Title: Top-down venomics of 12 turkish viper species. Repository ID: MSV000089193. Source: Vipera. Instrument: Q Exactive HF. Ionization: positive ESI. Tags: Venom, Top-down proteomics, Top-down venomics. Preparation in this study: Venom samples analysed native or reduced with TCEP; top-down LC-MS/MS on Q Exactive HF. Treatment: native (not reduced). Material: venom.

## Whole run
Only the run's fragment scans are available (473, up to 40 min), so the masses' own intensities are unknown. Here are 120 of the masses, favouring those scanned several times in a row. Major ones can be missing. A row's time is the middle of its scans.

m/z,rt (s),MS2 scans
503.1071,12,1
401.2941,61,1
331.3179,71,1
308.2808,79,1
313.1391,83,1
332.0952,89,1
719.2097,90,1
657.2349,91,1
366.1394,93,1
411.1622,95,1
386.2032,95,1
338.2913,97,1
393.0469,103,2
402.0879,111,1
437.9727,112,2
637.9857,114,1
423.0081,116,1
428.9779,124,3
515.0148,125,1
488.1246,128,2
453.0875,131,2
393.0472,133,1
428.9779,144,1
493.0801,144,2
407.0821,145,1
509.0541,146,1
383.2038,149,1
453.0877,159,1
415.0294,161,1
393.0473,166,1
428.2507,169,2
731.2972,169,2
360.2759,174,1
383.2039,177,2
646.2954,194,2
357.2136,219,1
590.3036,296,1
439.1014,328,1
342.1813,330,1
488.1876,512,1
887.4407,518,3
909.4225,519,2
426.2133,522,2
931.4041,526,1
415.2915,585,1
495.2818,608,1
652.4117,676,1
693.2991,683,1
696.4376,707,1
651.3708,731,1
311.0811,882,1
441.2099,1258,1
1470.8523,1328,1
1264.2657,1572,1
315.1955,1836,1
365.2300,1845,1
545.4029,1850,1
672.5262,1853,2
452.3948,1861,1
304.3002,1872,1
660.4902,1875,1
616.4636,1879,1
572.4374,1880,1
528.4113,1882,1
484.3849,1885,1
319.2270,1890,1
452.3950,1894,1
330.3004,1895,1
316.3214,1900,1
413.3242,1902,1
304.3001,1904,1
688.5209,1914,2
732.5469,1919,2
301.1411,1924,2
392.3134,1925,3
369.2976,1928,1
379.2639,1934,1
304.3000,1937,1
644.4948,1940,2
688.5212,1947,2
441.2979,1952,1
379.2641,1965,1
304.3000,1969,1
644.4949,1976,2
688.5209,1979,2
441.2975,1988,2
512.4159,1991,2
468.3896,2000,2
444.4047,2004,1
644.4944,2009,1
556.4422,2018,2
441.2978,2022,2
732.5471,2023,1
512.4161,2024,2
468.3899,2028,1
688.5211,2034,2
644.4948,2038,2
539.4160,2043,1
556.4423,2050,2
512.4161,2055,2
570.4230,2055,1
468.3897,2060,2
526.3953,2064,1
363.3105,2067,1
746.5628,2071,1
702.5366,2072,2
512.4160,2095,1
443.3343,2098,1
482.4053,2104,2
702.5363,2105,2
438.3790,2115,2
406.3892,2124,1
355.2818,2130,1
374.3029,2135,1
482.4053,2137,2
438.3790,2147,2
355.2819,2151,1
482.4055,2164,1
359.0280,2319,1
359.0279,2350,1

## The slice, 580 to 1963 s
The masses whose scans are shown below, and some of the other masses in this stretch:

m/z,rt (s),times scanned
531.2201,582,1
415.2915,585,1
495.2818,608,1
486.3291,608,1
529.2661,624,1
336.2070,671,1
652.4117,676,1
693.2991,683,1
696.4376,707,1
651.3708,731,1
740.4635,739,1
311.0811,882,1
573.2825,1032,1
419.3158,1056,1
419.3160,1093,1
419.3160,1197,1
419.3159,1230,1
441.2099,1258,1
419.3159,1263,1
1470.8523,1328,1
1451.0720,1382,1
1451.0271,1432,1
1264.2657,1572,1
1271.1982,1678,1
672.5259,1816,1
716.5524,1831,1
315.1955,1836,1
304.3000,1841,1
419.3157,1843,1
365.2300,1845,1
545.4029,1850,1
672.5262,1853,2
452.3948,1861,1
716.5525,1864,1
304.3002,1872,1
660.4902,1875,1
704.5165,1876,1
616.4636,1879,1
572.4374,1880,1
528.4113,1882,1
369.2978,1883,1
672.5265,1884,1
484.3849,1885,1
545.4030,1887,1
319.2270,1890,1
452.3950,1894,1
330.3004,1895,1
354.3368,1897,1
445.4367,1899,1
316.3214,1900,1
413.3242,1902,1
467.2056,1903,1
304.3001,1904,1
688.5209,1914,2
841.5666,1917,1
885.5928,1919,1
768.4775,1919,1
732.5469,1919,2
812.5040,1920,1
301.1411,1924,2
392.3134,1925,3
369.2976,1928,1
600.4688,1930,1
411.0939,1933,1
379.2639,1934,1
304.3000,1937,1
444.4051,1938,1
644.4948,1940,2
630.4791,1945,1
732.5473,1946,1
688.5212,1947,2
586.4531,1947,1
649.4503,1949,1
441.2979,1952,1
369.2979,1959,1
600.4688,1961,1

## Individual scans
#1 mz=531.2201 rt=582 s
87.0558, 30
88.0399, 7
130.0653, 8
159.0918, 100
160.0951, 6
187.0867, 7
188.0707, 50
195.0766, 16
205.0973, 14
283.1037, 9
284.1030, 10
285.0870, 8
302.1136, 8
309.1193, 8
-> C24H31N6O8+; most likely C24H30N6O8 as [M+H]+. No structure assigned.
Chance of each structure for C24H30N6O8 [M+H]+:
CC(O)C(NC(=O)C1CCC(=O)N1)C(=O)NC(CC(N)=O)C(=O)NC(Cc1c[nH]c2ccccc12)C(=O)O (in silico), p=0.17
other, p=0.83
Peaks:
309.1193 C13H17N4O5+
302.1136 C15H16N3O4+
285.0870 C15H13N2O4+
284.1030 C15H14N3O3+
283.1037 C11H15N4O5+
205.0973 C11H13N2O2+
195.0766 C9H11N2O3+
188.0707 C11H10NO2+
187.0867 C11H11N2O+
159.0918 C10H11N2+
130.0653 C9H8N+
88.0399 C3H6NO2+
87.0558 C3H7N2O+

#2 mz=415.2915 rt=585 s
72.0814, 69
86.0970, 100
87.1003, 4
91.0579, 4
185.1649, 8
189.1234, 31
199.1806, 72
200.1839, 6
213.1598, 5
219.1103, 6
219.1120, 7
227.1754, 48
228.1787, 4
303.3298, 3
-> C20H39N4O5+; most likely C20H38N4O5 as [M+H]+. No structure assigned.
Peaks:
227.1754 C12H23N2O2+
219.1103 C7H15N4O4+
213.1598 C11H21N2O2+
199.1806 C11H23N2O+
189.1234 C8H17N2O3+
185.1649 C10H21N2O+
86.0970 C5H12N+
72.0814 C4H10N+

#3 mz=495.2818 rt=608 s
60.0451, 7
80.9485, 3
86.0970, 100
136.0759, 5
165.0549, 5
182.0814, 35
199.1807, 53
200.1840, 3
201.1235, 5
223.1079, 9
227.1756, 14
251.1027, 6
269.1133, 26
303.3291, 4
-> C24H39N4O7+; most likely C24H38N4O7 as [M+H]+. No structure assigned. Likely class: Polypeptides.
Peaks:
269.1133 C12H17N2O5+
251.1027 C12H15N2O4+
227.1756 C12H23N2O2+
223.1079 C11H15N2O3+
201.1235 C9H17N2O3+
199.1807 C11H23N2O+
182.0814 C9H12NO3+
165.0549 C9H9O3+
136.0759 C8H10NO+
86.0970 C5H12N+
60.0451 C2H6NO+

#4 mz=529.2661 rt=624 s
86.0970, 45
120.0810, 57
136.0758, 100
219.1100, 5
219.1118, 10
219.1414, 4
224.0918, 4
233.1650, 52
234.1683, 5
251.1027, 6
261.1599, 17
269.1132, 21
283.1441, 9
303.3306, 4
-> C27H37N4O7+; most likely C27H36N4O7 as [M+H]+. No structure assigned. Likely class: Polypeptides.
Peaks:
283.1441 C17H19N2O2+
269.1132 C12H17N2O5+
261.1599 C15H21N2O2+
251.1027 C12H15N2O4+
233.1650 C14H21N2O+
219.1100 C7H15N4O4+
136.0758 C8H10NO+
120.0810 C8H10N+
86.0970 C5H12N+

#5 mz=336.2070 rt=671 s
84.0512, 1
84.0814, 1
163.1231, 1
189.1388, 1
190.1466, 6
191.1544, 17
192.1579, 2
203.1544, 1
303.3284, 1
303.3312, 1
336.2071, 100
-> C21H26N3O+; most likely C21H25N3O as [M+H]+. No structure assigned.
Peaks:
336.2071 precursor
191.1544 C12H19N2+
190.1466 C12H18N2+•
189.1388 C12H17N2+
163.1231 C10H15N2+

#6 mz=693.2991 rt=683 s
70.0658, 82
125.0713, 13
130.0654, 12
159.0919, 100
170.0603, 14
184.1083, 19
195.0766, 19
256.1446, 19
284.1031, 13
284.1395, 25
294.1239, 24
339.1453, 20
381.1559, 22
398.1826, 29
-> Tentative composition C33H41N8O9+.
Peaks:
294.1239 C17H16N3O2+
284.1395 C16H18N3O2+
284.1031 C15H14N3O3+
256.1446 C15H18N3O+
195.0766 C9H11N2O3+
184.1083 C8H14N3O2+
170.0603 C11H8NO+
159.0919 C10H11N2+
130.0654 C9H8N+
125.0713 C6H9N2O+
70.0658 C4H8N+

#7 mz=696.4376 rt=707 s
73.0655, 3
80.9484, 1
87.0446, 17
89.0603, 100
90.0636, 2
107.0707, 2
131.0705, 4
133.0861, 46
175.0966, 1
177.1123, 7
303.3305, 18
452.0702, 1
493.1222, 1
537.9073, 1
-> Likely HO-PEG15-OH, OCCOCCOCCOCCOCCOCCOCCOCCOCCOCCOCCOCCOCCOCCOCCO (C30H62O16, [M+NH4]+). Likely class: Organooxygen compounds.
Chance of each structure for C30H62O16 [M+NH4]+:
HO-PEG15-OH, OCCOCCOCCOCCOCCOCCOCCOCCOCCOCCOCCOCCOCCOCCOCCO, p=0.87
other, p=0.13
Peaks:
177.1123 C8H17O4+
133.0861 C6H13O3+
89.0603 C4H9O2+
87.0446 C4H7O2+

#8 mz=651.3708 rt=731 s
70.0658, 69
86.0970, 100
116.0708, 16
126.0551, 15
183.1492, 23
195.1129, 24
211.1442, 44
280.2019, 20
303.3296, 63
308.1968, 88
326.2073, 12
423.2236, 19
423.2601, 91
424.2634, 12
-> Tentative composition C31H51N6O9+.
Peaks:
423.2236 C20H31N4O6+
326.2073 C16H28N3O4+
308.1968 C16H26N3O3+
280.2019 C15H26N3O2+
211.1442 C11H19N2O2+
195.1129 C10H15N2O2+
183.1492 C10H19N2O+
126.0551 C6H8NO2+
116.0708 C5H10NO2+
86.0970 C5H12N+
70.0658 C4H8N+

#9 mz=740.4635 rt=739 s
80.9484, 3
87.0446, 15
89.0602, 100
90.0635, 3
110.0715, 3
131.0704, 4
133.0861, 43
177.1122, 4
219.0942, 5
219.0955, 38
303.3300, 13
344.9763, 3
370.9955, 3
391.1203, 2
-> Tentatively HO-PEG16-OH, OCCOCCOCCOCCOCCOCCOCCOCCOCCOCCOCCOCCOCCOCCOCCOCCO (C32H66O17, [M+NH4]+).
Chance of each structure for C32H66O17 [M+NH4]+:
HO-PEG16-OH, OCCOCCOCCOCCOCCOCCOCCOCCOCCOCCOCCOCCOCCOCCOCCOCCO, p=0.59
CCOC(O)COCCOCCOCCOCCOCCOCCOCCOCCOCCOCCOCCOCCOCCOCCO, p=0.03
other, p=0.38
Peaks:
177.1122 C8H17O4+
133.0861 C6H13O3+
89.0602 C4H9O2+
87.0446 C4H7O2+

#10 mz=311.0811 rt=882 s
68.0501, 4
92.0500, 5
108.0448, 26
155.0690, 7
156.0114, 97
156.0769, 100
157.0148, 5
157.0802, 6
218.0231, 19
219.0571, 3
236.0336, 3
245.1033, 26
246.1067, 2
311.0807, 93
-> Putatively Sulfadimethoxine (C12H14N4O4S, [M+H]+): c1c(NS(=O)(=O)c2ccc(N)cc2)nc(OC)nc1OC. Compound class: Benzene and substituted derivatives.
Peaks:
311.0807 precursor
245.1033 C12H13N4O2+ (loss of H2O2S)
218.0231 C6H8N3O4S+ (loss of C6H7N)
156.0769 C6H10N3O2+
156.0114 C6H6NO2S+
108.0448 C6H6NO+
92.0500 C6H6N+

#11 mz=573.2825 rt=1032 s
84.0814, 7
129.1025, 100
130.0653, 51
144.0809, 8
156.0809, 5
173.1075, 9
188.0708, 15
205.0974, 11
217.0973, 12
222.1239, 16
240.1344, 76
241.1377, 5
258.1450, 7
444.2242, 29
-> Low-mass fragments fit 173.1075 C11H13N2+, 156.0809 C11H10N+, 144.0809 C10H10N+, 130.0653 C9H8N+, 129.1025 C6H13N2O+, 84.0814 C5H10N+. Often a marker: 130.0653 (indole methylene); isomers are possible.

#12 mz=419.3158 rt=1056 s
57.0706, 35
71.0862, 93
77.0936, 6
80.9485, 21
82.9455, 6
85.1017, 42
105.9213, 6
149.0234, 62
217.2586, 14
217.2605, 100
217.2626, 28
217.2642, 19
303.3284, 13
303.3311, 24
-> C26H43O4+; most likely C26H42O4 as [M+H]+. No structure assigned. Likely class: Benzene and substituted derivatives.
Chance of each structure for C26H42O4 [M+H]+:
Maxacalcitol, C=C1C(=CC=C2CCCC3(C)C2CCC3C(C)OCCC(C)(C)O)CC(O)CC1O, p=0.43
Diisononyl phthalate, CC(C)CCCCCCOC(=O)c1ccccc1C(=O)OCCCCCCC(C)C, p=0.09
Octyl decyl phthalate, CCCCCCCCCCOC(=O)c1ccccc1C(=O)OCCCCCCCC, p=0.09
Dinonyl phthalate, CCCCCCCCCOC(=O)c1ccccc1C(=O)OCCCCCCCCC, p=0.03
other, p=0.36
Peaks:
149.0234 C8H5O3+
85.1017 C6H13+
71.0862 C5H11+
57.0706 C4H9+

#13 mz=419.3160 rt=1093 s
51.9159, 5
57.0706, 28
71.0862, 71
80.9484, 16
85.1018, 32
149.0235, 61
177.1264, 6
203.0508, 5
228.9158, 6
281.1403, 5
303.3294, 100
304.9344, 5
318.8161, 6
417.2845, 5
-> C26H43O4+; most likely C26H42O4 as [M+H]+. No structure assigned. Likely class: Benzene and substituted derivatives.
Chance of each structure for C26H42O4 [M+H]+:
Diisononyl phthalate, CC(C)CCCCCCOC(=O)c1ccccc1C(=O)OCCCCCCC(C)C, p=0.25
Maxacalcitol, C=C1C(=CC=C2CCCC3(C)C2CCC3C(C)OCCC(C)(C)O)CC(O)CC1O, p=0.18
Bis(3,5,5-trimethylhexyl) phthalate, CC(CCOC(=O)c1ccccc1C(=O)OCCC(C)CC(C)(C)C)CC(C)(C)C, p=0.07
CC(C)CCCCCCCOC(=O)c1ccccc1C(=O)OCCCCCC(C)C, p=0.05
bis(3,3,5-trimethylhexyl) benzene-1,2-dicarboxylate, CC(C)CC(C)(C)CCOC(=O)c1ccccc1C(=O)OCCC(C)(C)CC(C)C, p=0.03
other, p=0.42
Peaks:
149.0235 C8H5O3+
85.1018 C6H13+
71.0862 C5H11+
57.0706 C4H9+

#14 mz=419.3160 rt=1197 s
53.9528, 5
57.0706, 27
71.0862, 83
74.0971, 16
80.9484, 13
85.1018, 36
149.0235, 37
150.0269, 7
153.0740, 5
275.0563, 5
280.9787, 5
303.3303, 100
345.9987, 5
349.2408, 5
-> C26H43O4+; most likely C26H42O4 as [M+H]+. No structure assigned. Likely class: Benzene and substituted derivatives.
Chance of each structure for C26H42O4 [M+H]+:
Diisononyl phthalate, CC(C)CCCCCCOC(=O)c1ccccc1C(=O)OCCCCCCC(C)C, p=0.25
Maxacalcitol, C=C1C(=CC=C2CCCC3(C)C2CCC3C(C)OCCC(C)(C)O)CC(O)CC1O, p=0.18
Bis(3,5,5-trimethylhexyl) phthalate, CC(CCOC(=O)c1ccccc1C(=O)OCCC(C)CC(C)(C)C)CC(C)(C)C, p=0.07
CC(C)CCCCCCCOC(=O)c1ccccc1C(=O)OCCCCCC(C)C, p=0.05
bis(3,3,5-trimethylhexyl) benzene-1,2-dicarboxylate, CC(C)CC(C)(C)CCOC(=O)c1ccccc1C(=O)OCCC(C)(C)CC(C)C, p=0.03
other, p=0.42
Peaks:
149.0235 C8H5O3+
85.1018 C6H13+
71.0862 C5H11+
57.0706 C4H9+

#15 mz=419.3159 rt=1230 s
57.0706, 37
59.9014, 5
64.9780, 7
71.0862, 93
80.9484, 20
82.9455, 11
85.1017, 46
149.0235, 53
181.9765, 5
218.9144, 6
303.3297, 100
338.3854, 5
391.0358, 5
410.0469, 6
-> C26H43O4+; most likely C26H42O4 as [M+H]+. No structure assigned. Likely class: Benzene and substituted derivatives.
Chance of each structure for C26H42O4 [M+H]+:
Diisononyl phthalate, CC(C)CCCCCCOC(=O)c1ccccc1C(=O)OCCCCCCC(C)C, p=0.25
Maxacalcitol, C=C1C(=CC=C2CCCC3(C)C2CCC3C(C)OCCC(C)(C)O)CC(O)CC1O, p=0.18
Bis(3,5,5-trimethylhexyl) phthalate, CC(CCOC(=O)c1ccccc1C(=O)OCCC(C)CC(C)(C)C)CC(C)(C)C, p=0.07
CC(C)CCCCCCCOC(=O)c1ccccc1C(=O)OCCCCCC(C)C, p=0.05
bis(3,3,5-trimethylhexyl) benzene-1,2-dicarboxylate, CC(C)CC(C)(C)CCOC(=O)c1ccccc1C(=O)OCCC(C)(C)CC(C)C, p=0.03
other, p=0.42
Peaks:
149.0235 C8H5O3+
85.1017 C6H13+
71.0862 C5H11+
57.0706 C4H9+

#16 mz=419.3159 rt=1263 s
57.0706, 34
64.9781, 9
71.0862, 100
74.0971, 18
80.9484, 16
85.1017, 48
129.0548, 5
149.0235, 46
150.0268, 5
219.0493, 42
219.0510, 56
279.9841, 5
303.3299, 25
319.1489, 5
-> C26H43O4+; most likely C26H42O4 as [M+H]+. No structure assigned. Likely class: Benzene and substituted derivatives. This scan alone may not settle the call.
Chance of each structure for C26H42O4 [M+H]+:
Diisononyl phthalate, CC(C)CCCCCCOC(=O)c1ccccc1C(=O)OCCCCCCC(C)C, p=0.23
Maxacalcitol, C=C1C(=CC=C2CCCC3(C)C2CCC3C(C)OCCC(C)(C)O)CC(O)CC1O, p=0.16
Bis(3,5,5-trimethylhexyl) phthalate, CC(CCOC(=O)c1ccccc1C(=O)OCCC(C)CC(C)(C)C)CC(C)(C)C, p=0.07
CC(C)CCCCCCCOC(=O)c1ccccc1C(=O)OCCCCCC(C)C, p=0.04
bis(3,3,5-trimethylhexyl) benzene-1,2-dicarboxylate, CC(C)CC(C)(C)CCOC(=O)c1ccccc1C(=O)OCCC(C)(C)CC(C)C, p=0.03
other, p=0.47
Peaks:
149.0235 C8H5O3+
129.0548 C6H9O3+
85.1017 C6H13+
71.0862 C5H11+
57.0706 C4H9+

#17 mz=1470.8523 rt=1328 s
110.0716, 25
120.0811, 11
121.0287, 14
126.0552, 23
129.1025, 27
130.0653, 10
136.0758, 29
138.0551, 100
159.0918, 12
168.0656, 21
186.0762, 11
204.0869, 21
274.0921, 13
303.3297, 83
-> Low-mass fragments fit 159.0918 C10H11N2+, 138.0551 C7H8NO2+, 136.0758 C8H10NO+, 130.0653 C9H8N+, 129.1025 C6H13N2O+, 126.0552 C6H8NO2+, 120.0811 C8H10N+, 110.0716 C5H8N3+. Often a marker: 136.0758 (tyrosine immonium), 110.0716 (histidine immonium); isomers are possible.

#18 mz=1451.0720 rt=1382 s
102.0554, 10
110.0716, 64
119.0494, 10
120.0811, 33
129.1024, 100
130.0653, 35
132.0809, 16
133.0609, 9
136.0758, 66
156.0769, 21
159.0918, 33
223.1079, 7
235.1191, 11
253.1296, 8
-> Low-mass fragments fit 159.0918 C10H11N2+, 156.0769 C6H10N3O2+, 136.0758 C8H10NO+, 132.0809 C9H10N+, 130.0653 C9H8N+, 129.1024 C6H13N2O+, 120.0811 C8H10N+, 110.0716 C5H8N3+, 102.0554 C4H8NO2+. Often a marker: 159.0918 (tryptophan immonium), 136.0758 (tyrosine immonium), 130.0653 (indole methylene); isomers are possible.

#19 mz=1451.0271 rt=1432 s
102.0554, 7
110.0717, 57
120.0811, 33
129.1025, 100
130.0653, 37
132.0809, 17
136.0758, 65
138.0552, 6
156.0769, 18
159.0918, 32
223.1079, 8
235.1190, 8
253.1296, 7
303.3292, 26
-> Low-mass fragments fit 159.0918 C10H11N2+, 156.0769 C6H10N3O2+, 138.0552 C7H8NO2+, 136.0758 C8H10NO+, 132.0809 C9H10N+, 130.0653 C9H8N+, 129.1025 C6H13N2O+, 120.0811 C8H10N+, 110.0717 C5H8N3+, 102.0554 C4H8NO2+. Often a marker: 159.0918 (tryptophan immonium), 136.0758 (tyrosine immonium), 130.0653 (indole methylene); isomers are possible.

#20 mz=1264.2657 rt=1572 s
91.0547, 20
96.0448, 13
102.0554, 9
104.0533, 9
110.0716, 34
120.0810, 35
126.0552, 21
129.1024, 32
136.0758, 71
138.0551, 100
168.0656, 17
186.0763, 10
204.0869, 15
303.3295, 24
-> Low-mass fragments fit 138.0551 C7H8NO2+, 136.0758 C8H10NO+, 129.1024 C6H13N2O+, 126.0552 C6H8NO2+, 120.0810 C8H10N+, 110.0716 C5H8N3+, 102.0554 C4H8NO2+, 96.0448 C5H6NO+, 91.0547 C7H7+. Often a marker: 136.0758 (tyrosine immonium), 120.0810 (phenylalanine immonium), 110.0716 (histidine immonium); isomers are possible.

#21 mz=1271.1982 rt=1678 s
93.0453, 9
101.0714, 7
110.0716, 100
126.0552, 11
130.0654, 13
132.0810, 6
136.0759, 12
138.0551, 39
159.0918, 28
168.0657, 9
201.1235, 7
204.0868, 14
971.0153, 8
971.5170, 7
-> Low-mass fragments fit 168.0657 C8H10NO3+, 159.0918 C10H11N2+, 138.0551 C7H8NO2+, 136.0759 C8H10NO+, 132.0810 C9H10N+, 130.0654 C9H8N+, 126.0552 C6H8NO2+, 110.0716 C5H8N3+, 101.0714 C4H9N2O+, 93.0453 C5H5N2+. Often a marker: 159.0918 (tryptophan immonium), 110.0716 (histidine immonium); isomers are possible.

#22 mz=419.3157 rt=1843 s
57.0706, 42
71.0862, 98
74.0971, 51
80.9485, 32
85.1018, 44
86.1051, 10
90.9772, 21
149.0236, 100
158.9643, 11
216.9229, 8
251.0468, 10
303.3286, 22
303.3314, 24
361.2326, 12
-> C26H43O4+; most likely C26H42O4 as [M+H]+. No structure assigned. Likely class: Benzene and substituted derivatives.
Chance of each structure for C26H42O4 [M+H]+:
Diisononyl phthalate, CC(C)CCCCCCOC(=O)c1ccccc1C(=O)OCCCCCCC(C)C, p=0.25
Maxacalcitol, C=C1C(=CC=C2CCCC3(C)C2CCC3C(C)OCCC(C)(C)O)CC(O)CC1O, p=0.18
Bis(3,5,5-trimethylhexyl) phthalate, CC(CCOC(=O)c1ccccc1C(=O)OCCC(C)CC(C)(C)C)CC(C)(C)C, p=0.07
CC(C)CCCCCCCOC(=O)c1ccccc1C(=O)OCCCCCC(C)C, p=0.05
bis(3,3,5-trimethylhexyl) benzene-1,2-dicarboxylate, CC(C)CC(C)(C)CCOC(=O)c1ccccc1C(=O)OCCC(C)(C)CC(C)C, p=0.03
other, p=0.42
Peaks:
149.0236 C8H5O3+
85.1018 C6H13+
71.0862 C5H11+
57.0706 C4H9+

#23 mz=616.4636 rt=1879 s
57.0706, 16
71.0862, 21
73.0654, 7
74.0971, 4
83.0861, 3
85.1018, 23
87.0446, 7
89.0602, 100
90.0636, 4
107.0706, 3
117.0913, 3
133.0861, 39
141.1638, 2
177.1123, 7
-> Level 3: related to the [M+NH4]+ ion of Polidocanol, CCCCCCCCCCCCOCCOCCOCCOCCOCCOCCOCCOCCOCCO, with +O (+15.9949 Da). (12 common, 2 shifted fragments) So [M+NH4]+ of C30H62O11. Most simply an extra oxygen (hydroxylated or oxidized form), position undetermined. The scaffold is a hypothesis.
Peaks:
177.1123 C8H17O4+
133.0861 C6H13O3+
117.0913 C6H13O2+
107.0706 C4H11O3+
89.0602 C4H9O2+
87.0446 C4H7O2+
85.1018 C6H13+
83.0861 C6H11+
73.0654 C4H9O+
71.0862 C5H11+
57.0706 C4H9+

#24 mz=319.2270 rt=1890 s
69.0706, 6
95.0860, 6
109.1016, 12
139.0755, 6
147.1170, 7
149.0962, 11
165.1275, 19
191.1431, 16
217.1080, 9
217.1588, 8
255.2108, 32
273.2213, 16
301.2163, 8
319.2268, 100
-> C20H31O3+; most likely C20H30O3 as [M+H]+. No structure assigned. Likely class: Prenol lipids.
Peaks:
319.2268 precursor
301.2163 C20H29O2+ (loss of H2O)
273.2213 C19H29O+ (loss of CH2O2)
255.2108 C19H27+ (loss of CH2O2 + H2O)
217.1588 C15H21O+
191.1431 C13H19O+
165.1275 C11H17O+
149.0962 C10H13O+
147.1170 C11H15+
139.0755 C8H11O2+
109.1016 C8H13+
95.0860 C7H11+
69.0706 C5H9+

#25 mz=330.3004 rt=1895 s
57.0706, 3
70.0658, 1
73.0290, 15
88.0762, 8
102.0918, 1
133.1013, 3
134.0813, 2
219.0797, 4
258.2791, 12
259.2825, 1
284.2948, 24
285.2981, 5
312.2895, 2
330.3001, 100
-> The ion is C19H40NO3+.
Peaks:
330.3001 precursor
312.2895 C19H38NO2+ (loss of H2O)
284.2948 C18H38NO+ (loss of CH2O2)
258.2791 C16H36NO+ (loss of C3H4O2)
134.0813 C5H12NO3+
133.1013 C10H13+
102.0918 C5H12NO+
88.0762 C4H10NO+
73.0290 C3H5O2+
70.0658 C4H8N+
57.0706 C4H9+

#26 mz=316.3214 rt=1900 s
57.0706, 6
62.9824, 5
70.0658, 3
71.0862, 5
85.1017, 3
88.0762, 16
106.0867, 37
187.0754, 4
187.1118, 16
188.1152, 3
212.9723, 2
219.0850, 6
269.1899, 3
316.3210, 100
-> The ion is C19H42NO2+.
Peaks:
316.3210 precursor
85.1017 C6H13+
71.0862 C5H11+
57.0706 C4H9+

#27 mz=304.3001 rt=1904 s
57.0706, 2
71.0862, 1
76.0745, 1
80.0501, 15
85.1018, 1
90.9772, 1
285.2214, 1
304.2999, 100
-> The ion is C21H38N+. Likely class: Pyridines and derivatives.
Peaks:
304.2999 precursor
85.1018 C6H13+
80.0501 C5H6N+
71.0862 C5H11+
57.0706 C4H9+

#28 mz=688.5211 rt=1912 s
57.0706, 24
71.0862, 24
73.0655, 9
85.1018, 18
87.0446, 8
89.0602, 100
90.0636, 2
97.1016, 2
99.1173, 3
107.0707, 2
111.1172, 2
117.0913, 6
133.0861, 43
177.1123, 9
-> C34H74NO12+; most likely C34H70O12 as [M+NH4]+. No structure assigned. Likely class: Organooxygen compounds.
Chance of each structure for C34H70O12 [M+NH4]+:
CCCCCCCCCCCCOCCOCCOCCOCCOCCOCCOCCOCCOCCOCCOCCO, p=0.52
other, p=0.48
Peaks:
177.1123 C8H17O4+
133.0861 C6H13O3+
117.0913 C6H13O2+
89.0602 C4H9O2+
87.0446 C4H7O2+
85.1018 C6H13+
73.0655 C4H9O+
71.0862 C5H11+
57.0706 C4H9+

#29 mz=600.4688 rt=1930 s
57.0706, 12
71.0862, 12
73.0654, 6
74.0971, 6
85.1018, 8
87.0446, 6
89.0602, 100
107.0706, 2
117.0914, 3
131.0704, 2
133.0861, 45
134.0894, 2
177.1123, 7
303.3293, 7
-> The ion is C30H66NO10+. Likely class: Organooxygen compounds.
Peaks:
177.1123 C8H17O4+
133.0861 C6H13O3+
89.0602 C4H9O2+
87.0446 C4H7O2+
85.1018 C6H13+
73.0654 C4H9O+
71.0862 C5H11+
57.0706 C4H9+

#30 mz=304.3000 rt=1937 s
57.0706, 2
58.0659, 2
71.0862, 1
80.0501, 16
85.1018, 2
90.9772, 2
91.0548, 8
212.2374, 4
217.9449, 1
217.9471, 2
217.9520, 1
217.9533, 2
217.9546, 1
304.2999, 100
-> The ion is C21H38N+.
Chance of each structure for C21H38N [M]+:
Cetylpyridinium, CCCCCCCCCCCCCCCC[n+]1ccccc1, p=0.06
Benzododecinium, CCCCCCCCCCCC[N+](C)(C)Cc1ccccc1, p=0.05
other, p=0.89
Peaks:
304.2999 precursor
212.2374 C14H30N+ (loss of C7H8)
91.0548 C7H7+
85.1018 C6H13+
80.0501 C5H6N+
71.0862 C5H11+
58.0659 C3H8N+
57.0706 C4H9+

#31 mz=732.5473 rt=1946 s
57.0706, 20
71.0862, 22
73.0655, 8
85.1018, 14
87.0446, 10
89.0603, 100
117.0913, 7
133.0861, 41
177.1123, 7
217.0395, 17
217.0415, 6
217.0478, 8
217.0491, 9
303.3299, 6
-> C36H78NO13+; most likely C36H74O13 as [M+NH4]+. No structure assigned. Likely class: Organooxygen compounds.
Chance of each structure for C36H74O13 [M+NH4]+:
CCCCCCCCCCCCOCCOCCOCCOCCOCCOCCOCCOCCOCCOCCOCCOCCO, p=0.55
other, p=0.45
Peaks:
177.1123 C8H17O4+
133.0861 C6H13O3+
117.0913 C6H13O2+
89.0603 C4H9O2+
87.0446 C4H7O2+
85.1018 C6H13+
73.0655 C4H9O+
71.0862 C5H11+
57.0706 C4H9+

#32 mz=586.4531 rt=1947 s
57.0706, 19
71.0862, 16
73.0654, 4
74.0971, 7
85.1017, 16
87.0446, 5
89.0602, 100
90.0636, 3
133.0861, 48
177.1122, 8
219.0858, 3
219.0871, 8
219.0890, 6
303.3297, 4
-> The ion is C29H64NO10+. Likely class: Organooxygen compounds.
Peaks:
219.0871 C9H15O6+
177.1122 C8H17O4+
133.0861 C6H13O3+
89.0602 C4H9O2+
87.0446 C4H7O2+
85.1017 C6H13+
71.0862 C5H11+
57.0706 C4H9+

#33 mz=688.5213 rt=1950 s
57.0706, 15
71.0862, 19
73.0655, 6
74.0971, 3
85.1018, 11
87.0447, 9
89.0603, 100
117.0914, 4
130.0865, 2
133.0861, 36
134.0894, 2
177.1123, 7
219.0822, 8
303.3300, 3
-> C34H74NO12+; most likely C34H70O12 as [M+NH4]+. No structure assigned. Likely class: Organooxygen compounds.
Chance of each structure for C34H70O12 [M+NH4]+:
CCCCCCCCCCCCOCCOCCOCCOCCOCCOCCOCCOCCOCCOCCOCCO, p=0.52
other, p=0.48
Peaks:
177.1123 C8H17O4+
133.0861 C6H13O3+
89.0603 C4H9O2+
87.0447 C4H7O2+
85.1018 C6H13+
73.0655 C4H9O+
71.0862 C5H11+
57.0706 C4H9+

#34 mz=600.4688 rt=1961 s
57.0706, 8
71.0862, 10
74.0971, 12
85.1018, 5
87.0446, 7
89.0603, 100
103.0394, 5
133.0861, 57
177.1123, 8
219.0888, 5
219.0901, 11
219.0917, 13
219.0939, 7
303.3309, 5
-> The ion is C30H66NO10+. Likely class: Organooxygen compounds.
Peaks:
177.1123 C8H17O4+
133.0861 C6H13O3+
103.0394 C4H7O3+
89.0603 C4H9O2+
87.0446 C4H7O2+
85.1018 C6H13+
71.0862 C5H11+
57.0706 C4H9+

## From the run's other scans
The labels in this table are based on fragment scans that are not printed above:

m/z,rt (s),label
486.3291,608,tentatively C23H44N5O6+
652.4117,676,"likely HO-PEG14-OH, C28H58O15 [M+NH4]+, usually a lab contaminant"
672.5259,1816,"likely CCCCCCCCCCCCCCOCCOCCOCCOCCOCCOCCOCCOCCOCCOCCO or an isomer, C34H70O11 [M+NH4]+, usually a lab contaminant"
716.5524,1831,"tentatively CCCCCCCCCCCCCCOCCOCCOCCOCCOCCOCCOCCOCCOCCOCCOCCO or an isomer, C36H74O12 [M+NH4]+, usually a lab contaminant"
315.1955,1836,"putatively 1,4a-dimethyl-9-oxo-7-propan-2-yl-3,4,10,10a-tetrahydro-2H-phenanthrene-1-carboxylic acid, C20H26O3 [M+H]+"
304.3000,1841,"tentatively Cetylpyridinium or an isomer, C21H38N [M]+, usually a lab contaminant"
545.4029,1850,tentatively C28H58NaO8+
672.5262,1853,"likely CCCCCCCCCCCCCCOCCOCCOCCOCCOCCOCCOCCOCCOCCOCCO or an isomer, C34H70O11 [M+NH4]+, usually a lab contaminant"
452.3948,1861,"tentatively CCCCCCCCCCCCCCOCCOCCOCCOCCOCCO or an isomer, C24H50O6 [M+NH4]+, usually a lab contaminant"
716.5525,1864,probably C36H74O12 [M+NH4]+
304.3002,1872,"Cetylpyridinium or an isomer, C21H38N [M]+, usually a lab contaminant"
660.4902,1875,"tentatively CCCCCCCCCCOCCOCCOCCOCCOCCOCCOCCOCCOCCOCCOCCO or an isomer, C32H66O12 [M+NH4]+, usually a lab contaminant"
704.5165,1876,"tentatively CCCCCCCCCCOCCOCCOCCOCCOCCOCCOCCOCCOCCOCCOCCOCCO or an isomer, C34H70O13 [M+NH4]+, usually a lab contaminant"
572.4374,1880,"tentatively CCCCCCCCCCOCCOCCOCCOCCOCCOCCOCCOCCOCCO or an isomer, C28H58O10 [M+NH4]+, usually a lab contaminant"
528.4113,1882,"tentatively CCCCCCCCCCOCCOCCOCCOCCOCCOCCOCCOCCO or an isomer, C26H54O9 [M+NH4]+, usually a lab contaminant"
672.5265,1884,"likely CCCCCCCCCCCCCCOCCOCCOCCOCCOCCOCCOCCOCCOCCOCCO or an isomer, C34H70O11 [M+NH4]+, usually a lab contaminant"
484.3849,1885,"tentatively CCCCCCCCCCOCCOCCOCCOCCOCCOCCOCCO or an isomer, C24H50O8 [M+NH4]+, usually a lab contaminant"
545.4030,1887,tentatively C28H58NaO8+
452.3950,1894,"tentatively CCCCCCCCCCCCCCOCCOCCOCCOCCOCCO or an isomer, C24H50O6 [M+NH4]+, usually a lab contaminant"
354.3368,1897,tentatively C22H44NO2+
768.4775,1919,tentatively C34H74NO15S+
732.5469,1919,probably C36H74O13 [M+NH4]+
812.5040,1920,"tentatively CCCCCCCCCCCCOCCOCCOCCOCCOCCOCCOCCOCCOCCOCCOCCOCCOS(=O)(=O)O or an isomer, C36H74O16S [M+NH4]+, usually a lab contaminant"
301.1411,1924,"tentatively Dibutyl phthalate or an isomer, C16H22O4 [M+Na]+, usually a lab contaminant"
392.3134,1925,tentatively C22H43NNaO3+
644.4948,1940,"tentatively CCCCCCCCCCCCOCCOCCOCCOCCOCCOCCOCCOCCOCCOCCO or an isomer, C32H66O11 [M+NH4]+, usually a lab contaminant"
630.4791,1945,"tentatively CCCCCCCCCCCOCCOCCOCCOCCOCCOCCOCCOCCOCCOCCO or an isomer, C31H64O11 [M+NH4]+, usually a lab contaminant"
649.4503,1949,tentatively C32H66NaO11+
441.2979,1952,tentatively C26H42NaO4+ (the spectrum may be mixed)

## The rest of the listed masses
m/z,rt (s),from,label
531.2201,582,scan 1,probably C24H30N6O8 [M+H]+
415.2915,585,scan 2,probably C20H38N4O5 [M+H]+
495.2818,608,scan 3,probably C24H38N4O7 [M+H]+
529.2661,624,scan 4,probably C27H36N4O7 [M+H]+
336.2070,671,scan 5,probably C21H25N3O [M+H]+
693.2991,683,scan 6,tentatively C33H41N8O9+
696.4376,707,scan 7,"likely HO-PEG15-OH, C30H62O16 [M+NH4]+, usually a lab contaminant"
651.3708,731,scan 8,tentatively C31H51N6O9+
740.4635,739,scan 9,"tentatively HO-PEG16-OH, C32H66O17 [M+NH4]+, usually a lab contaminant"
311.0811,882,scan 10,"putatively Sulfadimethoxine, C12H14N4O4S [M+H]+, often an added standard"
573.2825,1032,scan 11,not assigned
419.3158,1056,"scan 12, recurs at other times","probably C26H42O4 [M+H]+ (perhaps background, or a peak's tail)"
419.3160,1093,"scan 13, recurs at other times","probably C26H42O4 [M+H]+ (perhaps background, or a peak's tail)"
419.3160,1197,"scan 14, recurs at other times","probably C26H42O4 [M+H]+ (perhaps background, or a peak's tail)"
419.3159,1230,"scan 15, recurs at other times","probably C26H42O4 [M+H]+ (perhaps background, or a peak's tail)"
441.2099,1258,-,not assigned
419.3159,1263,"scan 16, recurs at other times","probably C26H42O4 [M+H]+ (perhaps background, or a peak's tail)"
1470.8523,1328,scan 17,not assigned
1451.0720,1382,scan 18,not assigned
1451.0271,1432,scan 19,not assigned
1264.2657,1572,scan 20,not assigned
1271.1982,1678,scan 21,not assigned
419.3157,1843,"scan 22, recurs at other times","probably C26H42O4 [M+H]+ (perhaps background, or a peak's tail)"
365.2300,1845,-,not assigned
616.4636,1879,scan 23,"probably C30H62O11 [M+NH4]+, in a PEG-type series, so probably a contaminant"
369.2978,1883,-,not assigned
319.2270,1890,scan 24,probably C20H30O3 [M+H]+
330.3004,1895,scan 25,C19H40NO3+
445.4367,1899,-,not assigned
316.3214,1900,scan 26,C19H42NO2+
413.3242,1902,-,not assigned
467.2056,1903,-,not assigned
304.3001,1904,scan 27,C21H38N+
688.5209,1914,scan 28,probably C34H70O12 [M+NH4]+
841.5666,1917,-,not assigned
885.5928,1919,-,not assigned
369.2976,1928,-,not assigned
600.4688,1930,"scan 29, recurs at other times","C30H66NO10+ (perhaps background, or a peak's tail)"
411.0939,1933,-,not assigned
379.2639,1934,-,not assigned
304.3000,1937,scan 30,C21H38N+
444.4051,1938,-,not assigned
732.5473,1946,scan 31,probably C36H74O13 [M+NH4]+
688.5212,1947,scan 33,probably C34H70O12 [M+NH4]+
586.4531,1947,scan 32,C29H64NO10+
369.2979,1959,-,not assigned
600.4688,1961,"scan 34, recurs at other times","C30H66NO10+ (perhaps background, or a peak's tail)"